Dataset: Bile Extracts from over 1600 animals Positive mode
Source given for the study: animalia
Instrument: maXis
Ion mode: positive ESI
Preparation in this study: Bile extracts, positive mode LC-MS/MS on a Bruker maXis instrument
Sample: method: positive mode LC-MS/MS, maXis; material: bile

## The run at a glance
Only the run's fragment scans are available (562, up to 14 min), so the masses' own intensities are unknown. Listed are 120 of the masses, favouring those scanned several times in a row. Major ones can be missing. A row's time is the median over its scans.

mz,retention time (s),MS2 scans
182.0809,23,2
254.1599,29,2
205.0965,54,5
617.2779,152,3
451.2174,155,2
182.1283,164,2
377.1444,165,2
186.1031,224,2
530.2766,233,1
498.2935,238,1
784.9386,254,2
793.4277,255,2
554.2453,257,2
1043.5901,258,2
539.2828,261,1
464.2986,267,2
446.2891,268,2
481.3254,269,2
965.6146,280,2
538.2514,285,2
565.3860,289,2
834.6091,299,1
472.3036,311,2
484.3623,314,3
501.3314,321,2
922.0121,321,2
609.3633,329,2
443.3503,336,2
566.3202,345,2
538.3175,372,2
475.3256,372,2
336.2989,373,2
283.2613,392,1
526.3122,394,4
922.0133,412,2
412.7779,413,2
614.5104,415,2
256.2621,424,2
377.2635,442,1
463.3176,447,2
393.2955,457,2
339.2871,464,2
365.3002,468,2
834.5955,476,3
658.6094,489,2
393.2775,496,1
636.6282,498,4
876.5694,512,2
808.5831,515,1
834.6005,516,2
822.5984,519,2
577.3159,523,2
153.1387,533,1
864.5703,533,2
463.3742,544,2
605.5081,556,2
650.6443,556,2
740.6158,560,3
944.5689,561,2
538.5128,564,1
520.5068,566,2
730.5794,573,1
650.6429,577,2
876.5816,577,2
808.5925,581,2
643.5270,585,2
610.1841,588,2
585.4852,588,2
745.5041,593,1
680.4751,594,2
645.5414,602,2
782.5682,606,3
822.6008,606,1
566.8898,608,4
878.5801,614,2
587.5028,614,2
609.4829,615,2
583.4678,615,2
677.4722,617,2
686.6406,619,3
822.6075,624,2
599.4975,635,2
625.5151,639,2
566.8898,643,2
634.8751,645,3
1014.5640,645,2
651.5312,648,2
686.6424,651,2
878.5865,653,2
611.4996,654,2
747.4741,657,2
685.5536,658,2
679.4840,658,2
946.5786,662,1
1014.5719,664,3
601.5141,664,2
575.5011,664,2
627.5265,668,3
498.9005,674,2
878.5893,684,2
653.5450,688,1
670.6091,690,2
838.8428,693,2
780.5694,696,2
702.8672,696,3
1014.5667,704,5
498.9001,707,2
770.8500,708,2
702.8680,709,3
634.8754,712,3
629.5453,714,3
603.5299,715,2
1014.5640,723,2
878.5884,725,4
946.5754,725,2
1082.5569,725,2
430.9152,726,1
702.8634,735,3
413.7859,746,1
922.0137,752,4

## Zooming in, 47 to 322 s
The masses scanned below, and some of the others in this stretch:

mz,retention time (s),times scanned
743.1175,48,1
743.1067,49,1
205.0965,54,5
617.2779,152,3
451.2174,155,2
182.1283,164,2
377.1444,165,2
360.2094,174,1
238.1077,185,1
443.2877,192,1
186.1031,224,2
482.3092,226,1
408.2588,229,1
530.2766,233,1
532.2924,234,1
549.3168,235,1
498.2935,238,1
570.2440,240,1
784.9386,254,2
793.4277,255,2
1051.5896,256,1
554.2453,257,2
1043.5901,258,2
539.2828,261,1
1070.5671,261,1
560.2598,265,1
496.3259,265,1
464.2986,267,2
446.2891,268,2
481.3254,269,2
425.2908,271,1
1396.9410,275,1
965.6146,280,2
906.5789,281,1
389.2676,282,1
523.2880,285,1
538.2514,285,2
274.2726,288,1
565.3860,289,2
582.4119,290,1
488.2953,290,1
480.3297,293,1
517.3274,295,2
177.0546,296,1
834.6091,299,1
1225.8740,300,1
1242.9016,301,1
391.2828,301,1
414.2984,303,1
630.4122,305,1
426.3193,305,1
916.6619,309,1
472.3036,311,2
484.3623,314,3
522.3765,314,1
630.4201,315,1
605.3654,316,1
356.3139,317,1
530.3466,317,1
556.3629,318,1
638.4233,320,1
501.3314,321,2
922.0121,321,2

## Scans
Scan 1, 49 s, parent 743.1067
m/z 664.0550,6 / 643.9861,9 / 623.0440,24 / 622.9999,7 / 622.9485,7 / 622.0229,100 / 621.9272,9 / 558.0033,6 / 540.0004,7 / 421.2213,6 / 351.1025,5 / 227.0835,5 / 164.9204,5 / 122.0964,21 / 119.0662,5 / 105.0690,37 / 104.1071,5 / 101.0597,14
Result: Fragments with one fitting formula: 122.0964 C8H12N+, 105.0690 C8H9+. No confident formula. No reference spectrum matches.

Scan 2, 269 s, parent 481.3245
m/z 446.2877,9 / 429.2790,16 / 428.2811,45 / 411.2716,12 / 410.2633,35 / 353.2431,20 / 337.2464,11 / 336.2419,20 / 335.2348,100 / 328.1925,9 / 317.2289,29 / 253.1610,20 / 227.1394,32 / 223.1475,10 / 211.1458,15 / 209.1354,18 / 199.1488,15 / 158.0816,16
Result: Tentatively 7-oxo-glycodeoxycholate, CC(CCC(=O)NCC(=O)O)C1CCC2C3C(=O)CC4CC(O)CCC4(C)C3CC(O)C12C (C26H41NO6, [M+NH4]+). Likely class: Steroids and steroid derivatives.
Candidates for C26H41NO6 [M+NH4]+, with the chance of each: 7-oxo-glycodeoxycholate, CC(CCC(=O)NCC(=O)O)C1CCC2C3C(=O)CC4CC(O)CCC4(C)C3CC(O)C12C: 63%; not listed: 37%
Annotated peaks: m/z 446.2877 C26H40NO5+ loss of H2O + NH3; m/z 428.2811 C26H38NO4+ loss of 2 H2O + NH3; m/z 411.2716 C23H39O6+ loss of C3H6N2; m/z 410.2633 C23H38O6+•; m/z 353.2431 C19H33N2O4+; m/z 337.2464 C19H33N2O3+; m/z 335.2348 C24H31O+; m/z 227.1394 C11H19N2O3+; m/z 223.1475 C17H19+; m/z 199.1488 C15H19+; m/z 158.0816 C7H12NO3+

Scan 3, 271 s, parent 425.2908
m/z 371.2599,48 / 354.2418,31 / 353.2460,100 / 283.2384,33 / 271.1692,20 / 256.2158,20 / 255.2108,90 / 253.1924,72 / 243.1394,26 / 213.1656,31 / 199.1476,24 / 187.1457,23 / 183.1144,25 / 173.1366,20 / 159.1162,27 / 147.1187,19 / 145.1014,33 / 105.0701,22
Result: Best ion formula, uncertain: C24H41O6+. A better scan would help confirm this. Much of the strong signal is not assigned to this ion.

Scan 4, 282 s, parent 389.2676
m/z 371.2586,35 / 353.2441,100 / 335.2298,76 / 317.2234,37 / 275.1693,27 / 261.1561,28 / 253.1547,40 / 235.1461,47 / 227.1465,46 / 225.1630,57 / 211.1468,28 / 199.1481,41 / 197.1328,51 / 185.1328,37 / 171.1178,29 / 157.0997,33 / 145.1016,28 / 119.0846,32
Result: Composition C24H37O4+; not identified further.

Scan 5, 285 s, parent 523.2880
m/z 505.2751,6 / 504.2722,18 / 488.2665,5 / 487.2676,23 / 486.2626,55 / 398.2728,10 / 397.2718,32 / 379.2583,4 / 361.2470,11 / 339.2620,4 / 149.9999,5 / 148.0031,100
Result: Likely Taurodeoxycholic acid, CC(CCC(=O)NCCS(=O)(=O)O)C1CCC2C3CCC4CC(O)CCC4(C)C3CC(O)C12C or a close isomer (C26H45NO6S, [M+Na]+). Likely class: Steroids and steroid derivatives. The selected precursor is its M+1 isotope peak.

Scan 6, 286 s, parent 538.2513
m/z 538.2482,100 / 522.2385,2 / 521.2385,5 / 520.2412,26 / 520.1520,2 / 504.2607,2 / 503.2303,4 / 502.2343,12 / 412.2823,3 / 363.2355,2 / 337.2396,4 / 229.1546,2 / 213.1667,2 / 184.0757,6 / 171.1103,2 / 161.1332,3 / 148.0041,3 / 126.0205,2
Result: Losses from the precursor: H2O to 520.2412. Fragments with one fitting formula: 161.1332 C12H17+. No confident formula. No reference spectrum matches.

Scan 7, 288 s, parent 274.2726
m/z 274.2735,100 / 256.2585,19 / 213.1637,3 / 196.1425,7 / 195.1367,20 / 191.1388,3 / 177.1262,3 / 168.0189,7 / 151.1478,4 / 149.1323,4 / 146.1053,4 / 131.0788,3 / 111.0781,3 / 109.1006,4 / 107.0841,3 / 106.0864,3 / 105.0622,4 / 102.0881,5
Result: Best ion formula, uncertain: C16H36NO2+.

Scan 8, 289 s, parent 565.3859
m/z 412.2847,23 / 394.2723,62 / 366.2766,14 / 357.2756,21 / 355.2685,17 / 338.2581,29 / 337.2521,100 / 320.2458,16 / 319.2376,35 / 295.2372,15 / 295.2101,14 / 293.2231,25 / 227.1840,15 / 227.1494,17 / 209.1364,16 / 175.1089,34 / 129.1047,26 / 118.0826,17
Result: C31H53N2O7+; most likely C31H52N2O7 as [M+H]+. No structure assigned. Likely class: Steroids and steroid derivatives.
Candidates for C31H52N2O7 [M+H]+, with the chance of each: CC(C)C(NC(=O)CNC(=O)CCC(C)C1CCC2C3C(O)CC4CC(O)CCC4(C)C3CC(O)C12C)C(=O)O (in silico): 23%; not listed: 77%
Annotated peaks: m/z 394.2723 C23H38O5+•; m/z 366.2766 C22H38O4+•; m/z 320.2458 C19H32N2O2+•; m/z 319.2376 C19H31N2O2+; m/z 295.2372 C17H31N2O2+; m/z 295.2101 C14H31O6+; m/z 293.2231 C17H29N2O2+; m/z 209.1364 C9H21O5+

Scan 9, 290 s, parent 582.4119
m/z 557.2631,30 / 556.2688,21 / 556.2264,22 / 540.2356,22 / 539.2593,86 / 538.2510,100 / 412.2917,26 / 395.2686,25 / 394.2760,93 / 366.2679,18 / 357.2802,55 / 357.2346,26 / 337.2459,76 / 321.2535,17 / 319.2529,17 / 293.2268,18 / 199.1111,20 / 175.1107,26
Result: Elutes with scan 8, and together they fit one molecule, C31H52N2O7, as [M+H]+ there and [M+NH4]+ here. So this ion is probably C31H56N3O7+.

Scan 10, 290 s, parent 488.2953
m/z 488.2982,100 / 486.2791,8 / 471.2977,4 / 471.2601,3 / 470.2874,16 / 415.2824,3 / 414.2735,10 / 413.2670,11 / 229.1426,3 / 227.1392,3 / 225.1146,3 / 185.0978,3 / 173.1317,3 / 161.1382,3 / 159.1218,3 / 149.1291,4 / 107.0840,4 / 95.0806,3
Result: Best ion formula, uncertain: C26H43NNaO6+. Likely class: Steroids and steroid derivatives.
Annotated peaks: m/z 488.2982 C26H43NNaO6+ (precursor); m/z 471.2977 C26H42NNaO5+•; m/z 470.2874 C26H41NNaO5+ loss of H2O; m/z 229.1426 C12H21O4+; m/z 227.1392 C14H20NaO+; m/z 225.1146 C15H15NO+•; m/z 173.1317 C13H17+

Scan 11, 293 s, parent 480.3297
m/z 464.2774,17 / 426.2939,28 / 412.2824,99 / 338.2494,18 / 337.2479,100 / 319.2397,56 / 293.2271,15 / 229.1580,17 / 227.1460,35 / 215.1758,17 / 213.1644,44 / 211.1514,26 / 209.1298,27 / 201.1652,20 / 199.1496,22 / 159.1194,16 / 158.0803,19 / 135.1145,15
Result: Composition C27H46NO6+; not identified further. A better scan would help confirm this.

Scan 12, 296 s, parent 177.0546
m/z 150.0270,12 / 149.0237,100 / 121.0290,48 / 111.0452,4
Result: Tentatively Monoethyl phthalate, CCOC(=O)c1ccccc1C(=O)O (C10H10O4, [M+H-H2O]+). Likely class: Benzene and substituted derivatives.
Candidates for C10H10O4 [M+H-H2O]+, with the chance of each: Monoethyl phthalate, CCOC(=O)c1ccccc1C(=O)O: 60%; not listed: 40%
Annotated peaks: m/z 149.0237 C8H5O3+ loss of C2H4; m/z 121.0290 C7H5O2+ loss of C3H4O

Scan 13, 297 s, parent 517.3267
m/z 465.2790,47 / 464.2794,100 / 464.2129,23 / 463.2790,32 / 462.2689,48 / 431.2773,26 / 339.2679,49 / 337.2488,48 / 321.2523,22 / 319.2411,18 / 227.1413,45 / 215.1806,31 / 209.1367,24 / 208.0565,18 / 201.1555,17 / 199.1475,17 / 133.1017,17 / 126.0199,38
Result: Likely Taurodeoxycholic acid, CC(CCC(=O)NCCS(=O)(=O)O)C1CCC2C3CCC4CC(O)CCC4(C)C3CC(O)C12C or a close isomer (C26H45NO6S, [M+NH4]+). Likely class: Steroids and steroid derivatives.
Candidates for C26H45NO6S [M+NH4]+, with the chance of each: Taurodeoxycholic acid, CC(CCC(=O)NCCS(=O)(=O)O)C1CCC2C3CCC4CC(O)CCC4(C)C3CC(O)C12C: 28%; CC(CCC(=O)NCCS(=O)(=O)O)C1CCC2C1C(C)CC1C2C(O)CC2CC(O)CCC21C: 5%; CC(CCC(=O)NCCS(=O)(=O)O)C1CCC2C3C(O)CC4C(O)CCCC4(C)C3CCC12C: 3%; not listed: 64%
Annotated peaks: m/z 465.2790 C25H41N2O4S+; m/z 464.2794 C26H42NO4S+ loss of 2 H2O + NH3; m/z 339.2679 C24H35O+; m/z 321.2523 C19H33N2O2+; m/z 227.1413 C16H19O+; m/z 199.1475 C15H19+; m/z 133.1017 C10H13+

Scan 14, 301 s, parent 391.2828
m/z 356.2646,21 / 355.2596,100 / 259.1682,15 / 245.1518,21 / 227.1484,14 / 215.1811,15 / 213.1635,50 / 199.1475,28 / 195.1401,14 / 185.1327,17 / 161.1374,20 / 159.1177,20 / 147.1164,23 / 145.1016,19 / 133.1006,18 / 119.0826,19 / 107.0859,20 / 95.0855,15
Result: Composition C24H39O4+; not identified further.

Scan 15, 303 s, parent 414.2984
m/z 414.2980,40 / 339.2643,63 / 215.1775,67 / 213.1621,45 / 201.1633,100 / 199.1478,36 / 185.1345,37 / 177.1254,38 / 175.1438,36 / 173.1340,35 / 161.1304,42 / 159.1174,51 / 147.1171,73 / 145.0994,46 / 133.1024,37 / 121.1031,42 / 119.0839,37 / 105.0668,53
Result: Composition C26H40NO3+; not identified further. A better scan would help confirm this.

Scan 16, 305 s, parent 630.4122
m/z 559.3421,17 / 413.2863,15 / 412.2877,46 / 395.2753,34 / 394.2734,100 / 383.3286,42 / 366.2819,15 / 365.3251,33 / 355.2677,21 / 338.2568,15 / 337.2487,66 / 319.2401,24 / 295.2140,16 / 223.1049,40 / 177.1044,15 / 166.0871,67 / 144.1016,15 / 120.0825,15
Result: C35H56N3O7+; most likely C35H52N2O7 as [M+NH4]+. No structure assigned. Likely class: Steroids and steroid derivatives.
Candidates for C35H52N2O7 [M+NH4]+, with the chance of each: CC(CCC(=O)NCC(=O)NC(Cc1ccccc1)C(=O)O)C1CCC2C3C(O)CC4CC(O)CCC4(C)C3CC(O)C12C (in silico): 19%; not listed: 81%
Annotated peaks: m/z 413.2863 C23H41O6+; m/z 394.2734 C26H36NO2+; m/z 383.3286 C27H43O+; m/z 366.2819 C18H40NO6+; m/z 338.2568 C22H32N3+; m/z 337.2487 C19H33N2O3+; m/z 319.2401 C24H31+; m/z 295.2140 C17H29NO3+•; m/z 144.1016 C7H14NO2+

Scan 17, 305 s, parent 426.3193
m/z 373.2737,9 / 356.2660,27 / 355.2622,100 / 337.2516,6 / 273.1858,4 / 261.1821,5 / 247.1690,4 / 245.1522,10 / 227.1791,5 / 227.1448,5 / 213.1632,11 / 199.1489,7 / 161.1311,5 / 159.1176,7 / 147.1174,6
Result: [M+NH4]+ of C24H40O5: cholic acid, CC(CCC(=O)O)C1CCC2C3C(O)CC4CC(O)CCC4(C)C3CC(O)C12C, or an isomer much like it. Likely class: Steroids and steroid derivatives.
Candidates for C24H40O5 [M+NH4]+, with the chance of each: cholic acid, CC(CCC(=O)O)C1CCC2C3C(O)CC4CC(O)CCC4(C)C3CC(O)C12C: 45%; Muricholic acid, CC(CCC(=O)O)C1CCC2C3C(O)C(O)C4CC(O)CCC4(C)C3CCC12C: 10%; CC(CCC(=O)O)C1C(O)CC2C3C(O)CC4CCCCC4(C)C3CC(O)C21C: 7%; CC(CCC(=O)O)C1CC(O)C2C3CCC4CC(O)CCC4(C)C3C(O)CC12C: 5%; 1,3,12-Trihydroxycholan-24-oic acid, CC(CCC(=O)O)C1CCC2C3CCC4CC(O)CC(O)C4(C)C3CC(O)C12C: 4%; not listed: 29%
Annotated peaks: m/z 373.2737 C24H37O3+ loss of 2 H2O + NH3; m/z 355.2622 C24H35O2+; m/z 337.2516 C24H33O+; m/z 227.1791 C17H23+; m/z 213.1632 C16H21+; m/z 199.1489 C15H19+; m/z 161.1311 C12H17+; m/z 147.1174 C11H15+

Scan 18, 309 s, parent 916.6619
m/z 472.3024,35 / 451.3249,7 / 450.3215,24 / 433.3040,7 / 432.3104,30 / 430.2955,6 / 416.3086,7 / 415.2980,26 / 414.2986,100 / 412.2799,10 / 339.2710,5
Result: Best ion formula, uncertain: C52H90N3O10+. This ion alone may not settle the call.
Annotated peaks: m/z 450.3215 C26H44NO5+; m/z 433.3040 C25H41N2O4+; m/z 432.3104 C26H42NO4+; m/z 430.2955 C26H40NO4+; m/z 416.3086 C21H42N3O5+; m/z 415.2980 C30H39O+; m/z 414.2986 C26H40NO3+; m/z 412.2799 C21H38N3O5+

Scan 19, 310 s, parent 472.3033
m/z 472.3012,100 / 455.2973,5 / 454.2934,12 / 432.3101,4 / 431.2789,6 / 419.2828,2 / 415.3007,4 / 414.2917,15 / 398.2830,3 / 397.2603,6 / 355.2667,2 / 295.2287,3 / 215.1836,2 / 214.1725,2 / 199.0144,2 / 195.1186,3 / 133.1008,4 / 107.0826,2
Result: Best ion formula, uncertain: C26H43NNaO5+. Likely class: Steroids and steroid derivatives. A better scan would help confirm this.
Annotated peaks: m/z 472.3012 C26H43NNaO5+ (precursor); m/z 454.2934 C26H41NNaO4+ loss of H2O; m/z 431.2789 C26H39O5+; m/z 398.2830 C26H38O3+•; m/z 214.1725 C16H22+•; m/z 133.1008 C10H13+

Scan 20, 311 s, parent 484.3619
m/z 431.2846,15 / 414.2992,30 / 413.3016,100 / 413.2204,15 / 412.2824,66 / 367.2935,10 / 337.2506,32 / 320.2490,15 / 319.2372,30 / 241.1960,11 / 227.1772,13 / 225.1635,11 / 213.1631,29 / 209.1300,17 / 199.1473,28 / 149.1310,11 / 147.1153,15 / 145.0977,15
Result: Best ion formula, uncertain: C27H50NO6+. Likely class: Steroids and steroid derivatives.
Annotated peaks: m/z 414.2992 C26H40NO3+; m/z 413.3016 C27H41O3+; m/z 412.2824 C23H40O6+•; m/z 337.2506 C24H33O+; m/z 320.2490 C24H32+•; m/z 241.1960 C18H25+; m/z 225.1635 C17H21+; m/z 213.1631 C16H21+; m/z 199.1473 C15H19+; m/z 149.1310 C11H17+

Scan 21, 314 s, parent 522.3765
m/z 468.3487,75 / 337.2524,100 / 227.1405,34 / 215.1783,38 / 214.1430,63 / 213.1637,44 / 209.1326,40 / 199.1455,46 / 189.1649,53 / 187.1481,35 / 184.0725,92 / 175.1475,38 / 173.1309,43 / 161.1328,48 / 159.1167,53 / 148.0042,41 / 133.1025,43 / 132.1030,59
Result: Fragments with one fitting formula: 161.1328 C12H17+, 159.1167 C12H15+. No confident formula. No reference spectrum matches.

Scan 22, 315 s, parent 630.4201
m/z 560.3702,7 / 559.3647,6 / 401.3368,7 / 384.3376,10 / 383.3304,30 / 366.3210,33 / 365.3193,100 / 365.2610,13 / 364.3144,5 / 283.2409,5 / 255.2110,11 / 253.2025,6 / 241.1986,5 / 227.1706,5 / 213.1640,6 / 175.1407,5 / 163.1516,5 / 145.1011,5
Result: C33H60NO10+; most likely C33H56O10 as [M+NH4]+. No structure assigned.

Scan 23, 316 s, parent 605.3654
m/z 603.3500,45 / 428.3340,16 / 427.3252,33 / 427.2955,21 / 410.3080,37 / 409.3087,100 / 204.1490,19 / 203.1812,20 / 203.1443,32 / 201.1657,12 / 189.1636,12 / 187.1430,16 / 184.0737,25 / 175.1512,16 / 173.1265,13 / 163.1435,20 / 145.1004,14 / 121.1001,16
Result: Fragments with one fitting formula: 163.1435 C7H19N2O2+, 145.1004 C11H13+. No confident formula. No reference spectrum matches.

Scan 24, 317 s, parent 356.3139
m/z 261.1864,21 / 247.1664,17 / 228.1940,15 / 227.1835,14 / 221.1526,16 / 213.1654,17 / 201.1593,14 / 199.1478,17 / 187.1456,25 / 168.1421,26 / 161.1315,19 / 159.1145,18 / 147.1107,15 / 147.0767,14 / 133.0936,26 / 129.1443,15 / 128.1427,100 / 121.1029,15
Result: Best ion formula, uncertain: C21H42NO3+. Much of the strong signal is not assigned to this ion.

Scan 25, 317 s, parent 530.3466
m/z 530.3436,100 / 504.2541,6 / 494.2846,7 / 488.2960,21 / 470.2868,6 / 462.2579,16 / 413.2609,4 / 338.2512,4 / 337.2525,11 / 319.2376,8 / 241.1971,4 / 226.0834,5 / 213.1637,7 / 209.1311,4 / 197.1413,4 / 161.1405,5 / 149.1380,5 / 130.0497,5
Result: Best ion formula, uncertain: C29H49NNaO6+. A better scan would help confirm this.

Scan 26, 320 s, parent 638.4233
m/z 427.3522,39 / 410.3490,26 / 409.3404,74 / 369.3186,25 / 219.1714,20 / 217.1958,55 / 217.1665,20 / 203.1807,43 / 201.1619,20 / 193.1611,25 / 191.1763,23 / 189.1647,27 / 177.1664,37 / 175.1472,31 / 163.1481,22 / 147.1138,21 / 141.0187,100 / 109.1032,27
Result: Best ion formula, uncertain: C35H60NO9+.

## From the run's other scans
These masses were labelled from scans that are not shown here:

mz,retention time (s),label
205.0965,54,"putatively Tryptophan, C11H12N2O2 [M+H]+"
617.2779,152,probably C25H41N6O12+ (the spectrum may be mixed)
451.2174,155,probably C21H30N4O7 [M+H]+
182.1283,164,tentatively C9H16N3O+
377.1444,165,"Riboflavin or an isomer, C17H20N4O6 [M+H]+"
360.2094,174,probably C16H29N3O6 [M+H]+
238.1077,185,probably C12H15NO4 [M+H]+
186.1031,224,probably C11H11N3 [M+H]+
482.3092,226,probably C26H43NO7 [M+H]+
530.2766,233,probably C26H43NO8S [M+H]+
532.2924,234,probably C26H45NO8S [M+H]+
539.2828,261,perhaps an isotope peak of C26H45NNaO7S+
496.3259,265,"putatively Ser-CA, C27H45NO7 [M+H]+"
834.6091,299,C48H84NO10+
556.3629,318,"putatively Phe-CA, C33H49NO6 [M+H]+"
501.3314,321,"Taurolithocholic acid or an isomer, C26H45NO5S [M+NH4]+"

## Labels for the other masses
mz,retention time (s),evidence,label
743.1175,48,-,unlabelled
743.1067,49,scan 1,unlabelled
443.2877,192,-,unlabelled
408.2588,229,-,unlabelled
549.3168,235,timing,probably [M+NH4]+ of the molecule that gives 532.2924 (C26H45NO8S)
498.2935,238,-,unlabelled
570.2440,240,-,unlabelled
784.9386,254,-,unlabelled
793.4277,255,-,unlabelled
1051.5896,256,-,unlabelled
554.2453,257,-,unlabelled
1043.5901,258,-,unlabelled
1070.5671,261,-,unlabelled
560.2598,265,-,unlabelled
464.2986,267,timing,probably [M+H]+ of the molecule that gives 481.3254 (tentatively 7-oxo-glycodeoxycholate)
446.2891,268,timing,probably [M+H-H2O]+ of the molecule that gives 481.3254 (tentatively 7-oxo-glycodeoxycholate)
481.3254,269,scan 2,"tentatively 7-oxo-glycodeoxycholate, C26H41NO6 [M+NH4]+"
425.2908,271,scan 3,tentatively C24H41O6+ (the spectrum may be mixed)
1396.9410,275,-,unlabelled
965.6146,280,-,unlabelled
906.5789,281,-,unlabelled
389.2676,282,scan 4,probably C24H37O4+
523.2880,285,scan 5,perhaps an isotope peak of C26H45NNaO6S+
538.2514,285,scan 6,unlabelled
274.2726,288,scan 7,tentatively C16H36NO2+
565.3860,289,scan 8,probably C31H52N2O7 [M+H]+
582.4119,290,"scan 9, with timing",probably [M+NH4]+ of the molecule that gives 565.3860 (C31H52N2O7)
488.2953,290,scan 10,tentatively C26H43NNaO6+
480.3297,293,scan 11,probably C27H46NO6+
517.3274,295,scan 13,"likely Taurodeoxycholic acid or an isomer, C26H45NO6S [M+NH4]+"
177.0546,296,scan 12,"tentatively Monoethyl phthalate, C10H10O4 [M+H-H2O]+, usually a lab contaminant"
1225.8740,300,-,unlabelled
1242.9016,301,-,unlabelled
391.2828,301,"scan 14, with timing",probably [M+H-H2O]+ of the molecule that gives 426.3193 (cholic acid or an isomer)
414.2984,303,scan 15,probably C26H40NO3+
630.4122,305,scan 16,probably C35H52N2O7 [M+NH4]+
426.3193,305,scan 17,"cholic acid or an isomer, C24H40O5 [M+NH4]+"
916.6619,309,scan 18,tentatively C52H90N3O10+
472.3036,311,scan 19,tentatively C26H43NNaO5+
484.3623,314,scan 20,tentatively C27H50NO6+
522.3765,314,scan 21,unlabelled
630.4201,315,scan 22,probably C33H56O10 [M+NH4]+
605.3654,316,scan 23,unlabelled
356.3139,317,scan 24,tentatively C21H42NO3+ (the spectrum may be mixed)
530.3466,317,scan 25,tentatively C29H49NNaO6+
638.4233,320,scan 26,tentatively C35H60NO9+
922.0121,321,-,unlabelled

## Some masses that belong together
- At 234 s, 2 masses probably come from one molecule, C26H45NO8S: 532.2924 [M+H]+ and 549.3168 [M+NH4]+.
- At 269 s, 3 masses probably come from one molecule, tentatively 7-oxo-glycodeoxycholate (C26H41NO6): 481.3254 [M+NH4]+, 464.2986 [M+H]+ and 446.2891 [M+H-H2O]+.
- At 289 s, 2 masses probably come from one molecule, C31H52N2O7: 565.3860 [M+H]+ and 582.4119 [M+NH4]+.
- At 305 s, 2 masses probably come from one molecule, cholic acid or an isomer (C24H40O5): 426.3193 [M+NH4]+ and 391.2828 [M+H-H2O]+.